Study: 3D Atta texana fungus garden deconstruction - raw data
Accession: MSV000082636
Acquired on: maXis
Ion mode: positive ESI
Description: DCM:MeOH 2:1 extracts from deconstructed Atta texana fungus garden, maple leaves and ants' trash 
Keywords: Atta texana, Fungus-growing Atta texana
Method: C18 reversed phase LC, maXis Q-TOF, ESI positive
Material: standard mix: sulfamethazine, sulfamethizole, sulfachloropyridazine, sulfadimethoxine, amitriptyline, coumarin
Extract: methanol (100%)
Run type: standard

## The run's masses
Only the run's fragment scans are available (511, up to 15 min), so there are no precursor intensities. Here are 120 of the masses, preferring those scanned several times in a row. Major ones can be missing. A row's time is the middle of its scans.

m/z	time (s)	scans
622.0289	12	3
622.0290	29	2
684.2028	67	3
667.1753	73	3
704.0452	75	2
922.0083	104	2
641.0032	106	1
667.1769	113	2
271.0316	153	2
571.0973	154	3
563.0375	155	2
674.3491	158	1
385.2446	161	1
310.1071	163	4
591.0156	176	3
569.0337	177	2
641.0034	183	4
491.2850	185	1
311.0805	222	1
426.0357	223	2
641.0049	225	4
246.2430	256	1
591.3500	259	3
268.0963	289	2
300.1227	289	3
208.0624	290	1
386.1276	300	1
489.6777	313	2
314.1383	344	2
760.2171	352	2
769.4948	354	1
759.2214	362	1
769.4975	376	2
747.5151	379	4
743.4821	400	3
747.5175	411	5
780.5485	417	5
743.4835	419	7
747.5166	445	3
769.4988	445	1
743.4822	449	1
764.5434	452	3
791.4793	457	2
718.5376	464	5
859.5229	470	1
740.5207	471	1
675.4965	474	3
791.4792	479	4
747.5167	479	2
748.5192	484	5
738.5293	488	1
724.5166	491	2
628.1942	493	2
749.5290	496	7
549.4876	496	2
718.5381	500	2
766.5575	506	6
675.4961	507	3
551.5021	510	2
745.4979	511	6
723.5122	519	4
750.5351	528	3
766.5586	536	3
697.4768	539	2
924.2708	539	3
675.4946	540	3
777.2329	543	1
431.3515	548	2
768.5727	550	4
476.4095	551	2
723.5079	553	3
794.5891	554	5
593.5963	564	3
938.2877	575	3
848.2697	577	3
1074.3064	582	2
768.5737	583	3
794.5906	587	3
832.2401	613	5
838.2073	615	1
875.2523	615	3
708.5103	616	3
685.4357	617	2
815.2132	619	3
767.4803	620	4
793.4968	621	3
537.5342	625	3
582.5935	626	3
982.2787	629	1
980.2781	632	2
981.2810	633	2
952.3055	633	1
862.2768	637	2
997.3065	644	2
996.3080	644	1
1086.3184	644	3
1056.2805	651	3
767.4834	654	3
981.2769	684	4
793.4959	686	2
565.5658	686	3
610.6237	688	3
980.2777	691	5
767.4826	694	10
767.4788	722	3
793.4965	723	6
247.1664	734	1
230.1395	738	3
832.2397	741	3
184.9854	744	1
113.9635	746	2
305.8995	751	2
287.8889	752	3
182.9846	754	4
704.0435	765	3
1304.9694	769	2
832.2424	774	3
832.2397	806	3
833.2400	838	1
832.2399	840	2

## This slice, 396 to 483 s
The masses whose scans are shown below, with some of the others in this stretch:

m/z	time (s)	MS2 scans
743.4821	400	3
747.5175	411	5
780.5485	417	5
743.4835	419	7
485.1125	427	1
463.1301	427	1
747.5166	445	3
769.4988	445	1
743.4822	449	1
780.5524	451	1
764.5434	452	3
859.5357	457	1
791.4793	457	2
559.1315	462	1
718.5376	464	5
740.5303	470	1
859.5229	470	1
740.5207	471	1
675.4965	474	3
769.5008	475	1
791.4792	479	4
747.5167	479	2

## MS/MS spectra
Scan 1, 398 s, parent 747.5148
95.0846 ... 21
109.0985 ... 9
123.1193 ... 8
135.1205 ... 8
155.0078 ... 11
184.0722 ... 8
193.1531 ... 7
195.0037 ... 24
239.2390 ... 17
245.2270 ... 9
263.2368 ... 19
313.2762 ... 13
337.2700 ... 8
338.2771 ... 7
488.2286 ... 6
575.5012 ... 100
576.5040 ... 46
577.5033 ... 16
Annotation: C40H76O10P+; most likely C40H75O10P as [M+H]+. No structure assigned. Estimated probability 0.87.
Assigned peaks:
m/z 95.0846 C7H11+
m/z 245.2270 C18H29+
m/z 263.2368 C18H31O+
m/z 575.5012 C37H67O4+ loss of C3H9O6P

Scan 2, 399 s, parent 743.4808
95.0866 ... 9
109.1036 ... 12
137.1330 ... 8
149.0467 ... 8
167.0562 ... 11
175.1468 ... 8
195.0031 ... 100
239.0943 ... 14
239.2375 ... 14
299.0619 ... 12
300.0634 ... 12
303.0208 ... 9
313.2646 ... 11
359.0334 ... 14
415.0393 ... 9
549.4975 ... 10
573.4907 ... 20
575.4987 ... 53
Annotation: C38H73NaO10P+; most likely C38H73O10P as [M+Na]+. No structure assigned. Estimated probability 0.79. Class: Glycerophospholipids.
Assigned peaks:
m/z 137.1330 C10H17+
m/z 195.0031 C3H9NaO6P+
m/z 239.2375 C16H31O+
m/z 575.4987 C35H68NaO4+ loss of C3H5O6P

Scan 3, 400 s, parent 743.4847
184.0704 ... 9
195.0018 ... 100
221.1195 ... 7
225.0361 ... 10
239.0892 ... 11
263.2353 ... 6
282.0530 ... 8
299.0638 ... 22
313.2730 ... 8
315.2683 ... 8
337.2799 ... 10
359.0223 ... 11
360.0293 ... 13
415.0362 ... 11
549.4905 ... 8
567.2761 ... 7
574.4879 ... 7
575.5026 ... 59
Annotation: C38H73NaO10P+; most likely C38H73O10P as [M+Na]+. No structure assigned. Estimated probability 0.89. Class: Glycerophospholipids. A better scan would help confirm this.
Assigned peaks:
m/z 195.0018 C3H9NaO6P+
m/z 225.0361 C8H10NaO6+
m/z 239.0892 C10H16NaO5+
m/z 263.2353 C16H32NaO+
m/z 299.0638 C11H17NaO6P+
m/z 313.2730 C19H37O3+
m/z 315.2683 C22H35O+

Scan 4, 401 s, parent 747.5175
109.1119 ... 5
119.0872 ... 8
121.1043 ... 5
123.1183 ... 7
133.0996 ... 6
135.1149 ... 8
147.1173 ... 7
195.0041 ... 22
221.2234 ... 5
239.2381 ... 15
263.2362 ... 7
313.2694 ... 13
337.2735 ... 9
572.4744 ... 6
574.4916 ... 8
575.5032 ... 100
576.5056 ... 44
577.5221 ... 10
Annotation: Best ion formula, uncertain: C40H76O10P+.
Assigned peaks:
m/z 147.1173 C11H15+
m/z 195.0041 C5H8O6P+
m/z 263.2362 C18H31O+
m/z 337.2735 C21H37O3+
m/z 575.5032 C37H67O4+ loss of C3H9O6P

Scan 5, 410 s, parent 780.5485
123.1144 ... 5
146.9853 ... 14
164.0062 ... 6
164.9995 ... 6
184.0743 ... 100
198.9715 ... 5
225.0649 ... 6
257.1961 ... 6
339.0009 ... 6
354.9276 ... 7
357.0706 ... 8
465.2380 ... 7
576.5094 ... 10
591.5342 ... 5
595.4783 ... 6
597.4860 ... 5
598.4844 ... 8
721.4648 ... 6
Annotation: Best ion formula, uncertain: C42H80NNaO8P+. Another ion of the same compound would help confirm this.

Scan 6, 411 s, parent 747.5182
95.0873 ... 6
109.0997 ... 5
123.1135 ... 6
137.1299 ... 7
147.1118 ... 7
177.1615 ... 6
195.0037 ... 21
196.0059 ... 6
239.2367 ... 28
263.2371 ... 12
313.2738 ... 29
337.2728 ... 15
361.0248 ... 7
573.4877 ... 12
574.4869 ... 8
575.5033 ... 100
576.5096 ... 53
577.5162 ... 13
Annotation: Best ion formula, uncertain: C40H76O10P+.
Assigned peaks:
m/z 239.2367 C16H31O+
m/z 263.2371 C18H31O+
m/z 313.2738 C19H37O3+
m/z 337.2728 C21H37O3+
m/z 573.4877 C37H65O4+
m/z 575.5033 C37H67O4+ loss of C3H9O6P
m/z 576.5096 C37H68O4+•
m/z 577.5162 C37H69O4+ loss of C3H7O6P

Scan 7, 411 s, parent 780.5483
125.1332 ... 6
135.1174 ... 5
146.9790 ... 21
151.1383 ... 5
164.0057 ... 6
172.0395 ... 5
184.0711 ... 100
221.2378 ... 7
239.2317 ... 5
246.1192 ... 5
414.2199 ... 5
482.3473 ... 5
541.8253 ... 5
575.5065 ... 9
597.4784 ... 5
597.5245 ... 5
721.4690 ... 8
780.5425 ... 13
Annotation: Best ion formula, uncertain: C42H80NNaO8P+. Another ion of the same compound would help confirm this. Estimated probability 0.75.
Assigned peaks:
m/z 125.1332 C9H17+
m/z 135.1174 C10H15+
m/z 172.0395 C10H6NO2+
m/z 597.5245 C40H69O3+
m/z 780.5425 C42H80NNaO8P+ precursor

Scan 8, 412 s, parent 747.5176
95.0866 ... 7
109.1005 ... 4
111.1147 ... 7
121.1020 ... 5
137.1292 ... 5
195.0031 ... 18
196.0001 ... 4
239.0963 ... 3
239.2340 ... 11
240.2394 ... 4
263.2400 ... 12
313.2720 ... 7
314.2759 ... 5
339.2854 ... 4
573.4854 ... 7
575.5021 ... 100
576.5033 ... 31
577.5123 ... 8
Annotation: Best ion formula, uncertain: C40H76O10P+.
Assigned peaks:
m/z 121.1020 C9H13+
m/z 313.2720 C19H37O3+
m/z 573.4854 C37H65O4+
m/z 575.5021 C37H67O4+ loss of C3H9O6P

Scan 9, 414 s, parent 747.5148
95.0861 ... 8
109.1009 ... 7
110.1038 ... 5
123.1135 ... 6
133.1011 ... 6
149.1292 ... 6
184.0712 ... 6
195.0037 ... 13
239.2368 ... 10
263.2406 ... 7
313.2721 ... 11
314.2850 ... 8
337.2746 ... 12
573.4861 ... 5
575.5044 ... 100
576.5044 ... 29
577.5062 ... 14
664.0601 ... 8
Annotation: Best ion formula, uncertain: C40H76O10P+.
Assigned peaks:
m/z 95.0861 C7H11+
m/z 109.1009 C8H13+
m/z 133.1011 C10H13+
m/z 239.2368 C16H31O+
m/z 313.2721 C19H37O3+
m/z 337.2746 C21H37O3+
m/z 573.4861 C37H65O4+
m/z 575.5044 C37H67O4+ loss of C3H9O6P

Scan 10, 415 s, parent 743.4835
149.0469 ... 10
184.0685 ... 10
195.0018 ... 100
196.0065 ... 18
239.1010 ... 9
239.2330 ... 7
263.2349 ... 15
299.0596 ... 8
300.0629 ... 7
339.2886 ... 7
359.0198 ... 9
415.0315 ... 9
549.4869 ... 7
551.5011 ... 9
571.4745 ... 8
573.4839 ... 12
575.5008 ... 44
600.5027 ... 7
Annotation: Best ion formula, uncertain: C38H73NaO10P+.
Assigned peaks:
m/z 195.0018 C3H9NaO6P+
m/z 263.2349 C16H32NaO+
m/z 339.2886 C21H39O3+
m/z 571.4745 C37H63O4+
m/z 573.4839 C35H66NaO4+ loss of C3H7O6P

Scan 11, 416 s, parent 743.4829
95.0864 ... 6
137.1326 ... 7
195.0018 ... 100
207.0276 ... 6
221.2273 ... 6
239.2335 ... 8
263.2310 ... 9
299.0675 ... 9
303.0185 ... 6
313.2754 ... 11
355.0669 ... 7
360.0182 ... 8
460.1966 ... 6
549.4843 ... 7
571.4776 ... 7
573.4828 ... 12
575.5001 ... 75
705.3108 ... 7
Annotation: C38H73NaO10P+; most likely C38H73O10P as [M+Na]+. No structure assigned. Estimated probability 0.82. Class: Glycerophospholipids.
Assigned peaks:
m/z 95.0864 C7H11+
m/z 137.1326 C10H17+
m/z 195.0018 C3H9NaO6P+
m/z 207.0276 C10H7O5+
m/z 221.2273 C16H29+
m/z 549.4843 C33H66NaO4+ loss of C5H7O6P
m/z 573.4828 C35H66NaO4+ loss of C3H7O6P

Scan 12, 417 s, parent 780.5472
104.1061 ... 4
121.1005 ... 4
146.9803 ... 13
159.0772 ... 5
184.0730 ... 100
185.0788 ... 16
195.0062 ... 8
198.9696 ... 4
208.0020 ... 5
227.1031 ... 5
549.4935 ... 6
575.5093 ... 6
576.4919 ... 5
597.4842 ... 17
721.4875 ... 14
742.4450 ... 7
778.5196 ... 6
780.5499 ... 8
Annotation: Best ion formula, uncertain: C42H80NNaO8P+. Another ion of the same compound would help confirm this. Estimated probability 0.84.
Assigned peaks:
m/z 104.1061 C5H14NO+
m/z 121.1005 C9H13+
m/z 159.0772 C9H12NaO+
m/z 195.0062 C5H8O6P+
m/z 780.5499 C42H80NNaO8P+ precursor

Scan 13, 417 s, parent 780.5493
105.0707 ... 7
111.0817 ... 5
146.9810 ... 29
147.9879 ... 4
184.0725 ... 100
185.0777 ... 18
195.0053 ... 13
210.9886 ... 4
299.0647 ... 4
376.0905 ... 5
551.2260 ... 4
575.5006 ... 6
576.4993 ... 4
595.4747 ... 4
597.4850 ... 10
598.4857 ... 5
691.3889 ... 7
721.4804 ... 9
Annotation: Best ion formula, uncertain: C42H80NNaO8P+. Estimated probability 0.62.
Assigned peaks:
m/z 105.0707 C8H9+
m/z 146.9810 C2H5NaO4P+
m/z 299.0647 C11H17NaO6P+
m/z 576.4993 C36H66NO4+
m/z 595.4747 C39H63O4+
m/z 721.4804 C39H71NaO8P+ loss of C3H9N

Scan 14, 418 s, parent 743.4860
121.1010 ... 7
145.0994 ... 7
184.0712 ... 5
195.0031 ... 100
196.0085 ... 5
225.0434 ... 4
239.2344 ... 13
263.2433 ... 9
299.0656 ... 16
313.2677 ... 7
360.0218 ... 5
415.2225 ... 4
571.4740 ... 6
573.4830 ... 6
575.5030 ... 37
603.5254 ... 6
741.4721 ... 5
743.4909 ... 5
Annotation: C38H73NaO10P+; most likely C38H73O10P as [M+Na]+. No structure assigned. A better scan would help confirm this. Estimated probability 0.75.
Assigned peaks:
m/z 121.1010 C9H13+
m/z 195.0031 C3H9NaO6P+
m/z 299.0656 C11H17NaO6P+
m/z 571.4740 C37H63O4+
m/z 573.4830 C35H66NaO4+ loss of C3H7O6P
m/z 743.4909 C38H73NaO10P+ precursor

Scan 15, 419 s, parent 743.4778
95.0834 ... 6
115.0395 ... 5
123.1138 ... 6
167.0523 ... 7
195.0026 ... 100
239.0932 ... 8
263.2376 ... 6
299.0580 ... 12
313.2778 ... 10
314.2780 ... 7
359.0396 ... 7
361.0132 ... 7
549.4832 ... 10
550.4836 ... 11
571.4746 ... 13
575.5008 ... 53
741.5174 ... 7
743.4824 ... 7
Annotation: C38H73NaO10P+; most likely C38H73O10P as [M+Na]+. No structure assigned. A better scan would help confirm this. Estimated probability 0.83.
Assigned peaks:
m/z 115.0395 C5H7O3+
m/z 195.0026 C3H9NaO6P+
m/z 263.2376 C18H31O+
m/z 549.4832 C33H66NaO4+ loss of C5H7O6P
m/z 571.4746 C37H63O4+
m/z 743.4824 C38H73NaO10P+ precursor

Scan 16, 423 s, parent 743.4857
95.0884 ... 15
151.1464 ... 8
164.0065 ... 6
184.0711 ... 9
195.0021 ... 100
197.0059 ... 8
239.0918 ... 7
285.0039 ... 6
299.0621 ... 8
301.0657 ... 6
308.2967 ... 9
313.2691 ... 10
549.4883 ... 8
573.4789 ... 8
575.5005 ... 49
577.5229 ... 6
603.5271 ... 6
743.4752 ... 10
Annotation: C38H73NaO10P+; most likely C38H73O10P as [M+Na]+. No structure assigned. Estimated probability 0.85. Class: Glycerophospholipids. A better scan would help confirm this.
Assigned peaks:
m/z 195.0021 C3H9NaO6P+
m/z 239.0918 C12H15O5+
m/z 549.4883 C35H65O4+ loss of C3H8NaO6P
m/z 743.4752 C38H73NaO10P+ precursor

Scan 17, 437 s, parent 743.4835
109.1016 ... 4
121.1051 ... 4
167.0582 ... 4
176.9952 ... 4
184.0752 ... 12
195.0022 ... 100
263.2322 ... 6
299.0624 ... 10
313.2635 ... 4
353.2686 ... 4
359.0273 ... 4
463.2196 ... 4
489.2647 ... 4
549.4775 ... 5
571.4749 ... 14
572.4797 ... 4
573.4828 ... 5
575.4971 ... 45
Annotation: C38H73NaO10P+; most likely C38H73O10P as [M+Na]+. No structure assigned. Estimated probability 0.81.
Assigned peaks:
m/z 109.1016 C8H13+
m/z 195.0022 C3H9NaO6P+
m/z 573.4828 C35H66NaO4+ loss of C3H7O6P

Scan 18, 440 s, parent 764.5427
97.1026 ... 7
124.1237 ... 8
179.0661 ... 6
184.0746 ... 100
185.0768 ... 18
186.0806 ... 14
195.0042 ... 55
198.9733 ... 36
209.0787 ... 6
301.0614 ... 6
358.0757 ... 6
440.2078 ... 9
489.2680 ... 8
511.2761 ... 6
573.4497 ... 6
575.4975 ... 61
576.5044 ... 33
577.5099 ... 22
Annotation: Ion formula C40H79NO10P+; adduct and structure open. Estimated probability 0.97.
Assigned peaks:
m/z 184.0746 C12H10NO+
m/z 195.0042 C5H8O6P+
m/z 301.0614 C16H14O4P+

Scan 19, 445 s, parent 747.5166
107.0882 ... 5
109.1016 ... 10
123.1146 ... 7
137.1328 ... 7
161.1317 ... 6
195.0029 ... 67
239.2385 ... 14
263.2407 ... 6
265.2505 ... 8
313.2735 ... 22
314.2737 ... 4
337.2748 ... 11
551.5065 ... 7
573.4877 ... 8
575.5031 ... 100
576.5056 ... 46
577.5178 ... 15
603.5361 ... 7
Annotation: C40H76O10P+; most likely C40H75O10P as [M+H]+. No structure assigned. Estimated probability 0.90.
Assigned peaks:
m/z 109.1016 C8H13+
m/z 137.1328 C10H17+
m/z 161.1317 C12H17+
m/z 313.2735 C19H37O3+
m/z 337.2748 C21H37O3+
m/z 573.4877 C37H65O4+
m/z 575.5031 C37H67O4+ loss of C3H9O6P
m/z 577.5178 C37H69O4+ loss of C3H7O6P
m/z 603.5361 C39H71O4+ loss of CH5O6P

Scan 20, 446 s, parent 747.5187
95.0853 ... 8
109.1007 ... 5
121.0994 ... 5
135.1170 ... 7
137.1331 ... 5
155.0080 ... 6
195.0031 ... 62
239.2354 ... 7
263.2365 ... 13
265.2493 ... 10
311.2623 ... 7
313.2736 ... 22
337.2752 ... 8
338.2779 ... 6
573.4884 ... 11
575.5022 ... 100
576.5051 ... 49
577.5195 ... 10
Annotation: C40H76O10P+; most likely C40H75O10P as [M+H]+. No structure assigned. Estimated probability 0.90.
Assigned peaks:
m/z 95.0853 C7H11+
m/z 109.1007 C8H13+
m/z 135.1170 C10H15+
m/z 137.1331 C10H17+
m/z 263.2365 C18H31O+
m/z 313.2736 C19H37O3+
m/z 337.2752 C21H37O3+
m/z 573.4884 C37H65O4+
m/z 575.5022 C37H67O4+ loss of C3H9O6P
m/z 577.5195 C37H69O4+ loss of C3H7O6P

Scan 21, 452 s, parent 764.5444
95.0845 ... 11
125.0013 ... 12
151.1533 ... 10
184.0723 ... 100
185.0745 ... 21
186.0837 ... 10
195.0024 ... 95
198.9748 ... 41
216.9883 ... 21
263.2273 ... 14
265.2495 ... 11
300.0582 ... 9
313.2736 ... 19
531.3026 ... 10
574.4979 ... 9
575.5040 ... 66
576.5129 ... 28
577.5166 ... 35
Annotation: Ion formula C40H79NO10P+; adduct and structure open. Estimated probability 0.92.
Assigned peaks:
m/z 95.0845 C7H11+
m/z 184.0723 C5H15NO4P+
m/z 216.9883 C7H6O6P+
m/z 313.2736 C19H37O3+
m/z 574.4979 C33H69NO4P+ loss of C7H10O6
m/z 575.5040 C37H67O4+
m/z 576.5129 C33H71NO4P+ loss of C7H8O6
m/z 577.5166 C37H69O4+ loss of C3H10NO6P

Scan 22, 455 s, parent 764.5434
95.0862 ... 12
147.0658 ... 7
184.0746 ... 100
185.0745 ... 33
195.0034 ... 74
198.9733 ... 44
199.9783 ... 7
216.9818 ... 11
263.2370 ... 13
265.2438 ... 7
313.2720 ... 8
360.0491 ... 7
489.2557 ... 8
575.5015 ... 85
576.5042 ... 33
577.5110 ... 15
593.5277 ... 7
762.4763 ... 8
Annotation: Ion formula C40H79NO10P+; adduct and structure open. Estimated probability 0.94.
Assigned peaks:
m/z 95.0862 C7H11+
m/z 147.0658 C6H11O4+
m/z 263.2370 C18H31O+
m/z 313.2720 C19H37O3+
m/z 575.5015 C37H67O4+
m/z 593.5277 C34H74O5P+ loss of C6H5NO5

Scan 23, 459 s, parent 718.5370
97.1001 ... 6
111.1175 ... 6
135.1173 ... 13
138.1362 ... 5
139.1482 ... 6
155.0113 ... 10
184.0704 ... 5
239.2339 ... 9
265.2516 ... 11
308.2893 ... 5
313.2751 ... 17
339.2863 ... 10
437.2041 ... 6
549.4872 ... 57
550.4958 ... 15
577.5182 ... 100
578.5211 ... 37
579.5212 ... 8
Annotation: Ion formula C39H77NO8P+; adduct and structure open. Estimated probability 1.00. Class: Glycerophospholipids.
Assigned peaks:
m/z 111.1175 C8H15+
m/z 135.1173 C10H15+
m/z 139.1482 C10H19+
m/z 265.2516 C18H33O+
m/z 313.2751 C22H35N+•
m/z 549.4872 C35H65O4+ loss of C4H12NO4P
m/z 577.5182 C37H69O4+ loss of C2H8NO4P

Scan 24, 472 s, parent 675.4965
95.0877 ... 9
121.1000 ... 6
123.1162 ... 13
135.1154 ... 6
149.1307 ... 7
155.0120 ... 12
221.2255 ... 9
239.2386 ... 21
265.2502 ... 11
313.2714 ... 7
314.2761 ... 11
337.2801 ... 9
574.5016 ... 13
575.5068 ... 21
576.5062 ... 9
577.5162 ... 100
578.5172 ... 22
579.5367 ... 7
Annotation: Likely the lipid PA 34:1 (C37H71O8P, [M+H]+). Estimated probability 0.74.
Assigned peaks:
m/z 123.1162 C9H15+
m/z 221.2255 C16H29+
m/z 577.5162 C37H69O4+ loss of H3PO4
m/z 579.5367 C37H71O4+ loss of HO4P

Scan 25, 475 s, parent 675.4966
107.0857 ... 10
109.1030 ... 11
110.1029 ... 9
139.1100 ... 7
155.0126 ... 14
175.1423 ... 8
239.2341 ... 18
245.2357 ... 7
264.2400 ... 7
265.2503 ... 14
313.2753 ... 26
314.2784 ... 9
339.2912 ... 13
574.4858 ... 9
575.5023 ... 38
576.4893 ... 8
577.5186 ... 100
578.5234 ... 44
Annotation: Tentatively the lipid PA 34:1 (C37H71O8P, [M+H]+). A better scan would help confirm this. Estimated probability 0.69.
Assigned peaks:
m/z 107.0857 C8H11+
m/z 575.5023 C37H67O4+
m/z 577.5186 C37H69O4+ loss of H3PO4

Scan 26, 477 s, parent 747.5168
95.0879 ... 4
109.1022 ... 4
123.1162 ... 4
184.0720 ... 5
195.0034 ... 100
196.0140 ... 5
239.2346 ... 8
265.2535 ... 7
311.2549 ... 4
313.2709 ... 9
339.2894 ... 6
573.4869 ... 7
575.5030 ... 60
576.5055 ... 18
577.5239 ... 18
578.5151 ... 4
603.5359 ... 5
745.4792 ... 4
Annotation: Ion formula C40H76O10P+; adduct and structure open.

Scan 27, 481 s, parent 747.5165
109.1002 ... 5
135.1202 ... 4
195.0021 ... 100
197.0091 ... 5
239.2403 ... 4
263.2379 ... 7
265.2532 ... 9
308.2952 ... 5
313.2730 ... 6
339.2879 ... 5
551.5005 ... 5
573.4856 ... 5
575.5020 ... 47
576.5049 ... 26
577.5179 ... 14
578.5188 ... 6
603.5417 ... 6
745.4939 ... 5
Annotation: Ion formula C40H76O10P+; adduct and structure open. Much of the strong signal is not assigned to this ion.

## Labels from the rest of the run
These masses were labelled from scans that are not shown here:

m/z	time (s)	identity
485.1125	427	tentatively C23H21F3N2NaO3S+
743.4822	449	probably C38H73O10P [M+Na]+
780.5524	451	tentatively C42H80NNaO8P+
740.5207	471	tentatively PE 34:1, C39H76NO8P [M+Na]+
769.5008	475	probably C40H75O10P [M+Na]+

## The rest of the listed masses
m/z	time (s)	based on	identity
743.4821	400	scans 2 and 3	probably C38H73O10P [M+Na]+
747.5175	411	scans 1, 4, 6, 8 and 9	probably C40H75O10P [M+H]+
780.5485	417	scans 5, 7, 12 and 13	tentatively C42H80NNaO8P+
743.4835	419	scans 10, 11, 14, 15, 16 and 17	probably C38H73O10P [M+Na]+
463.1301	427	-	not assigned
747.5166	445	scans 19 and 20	probably C40H75O10P [M+H]+
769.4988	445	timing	probably [M+Na]+ of the molecule that gives 747.5166 (C40H75O10P)
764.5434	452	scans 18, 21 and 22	C40H79NO10P+
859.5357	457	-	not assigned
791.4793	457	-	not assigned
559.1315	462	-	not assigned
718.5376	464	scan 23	C39H77NO8P+
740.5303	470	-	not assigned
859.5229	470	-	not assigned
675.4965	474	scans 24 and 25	likely PA 34:1, C37H71O8P [M+H]+
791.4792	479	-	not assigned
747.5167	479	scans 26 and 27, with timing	probably [M+H]+ of the molecule that gives 769.5008 (C40H75O10P)

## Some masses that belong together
- At 445 s, 2 masses probably come from one molecule, C40H75O10P: 747.5166 [M+H]+ and 769.4988 [M+Na]+.
- At 475 s, 2 masses probably come from one molecule, C40H75O10P: 769.5008 [M+Na]+ and 747.5167 [M+H]+.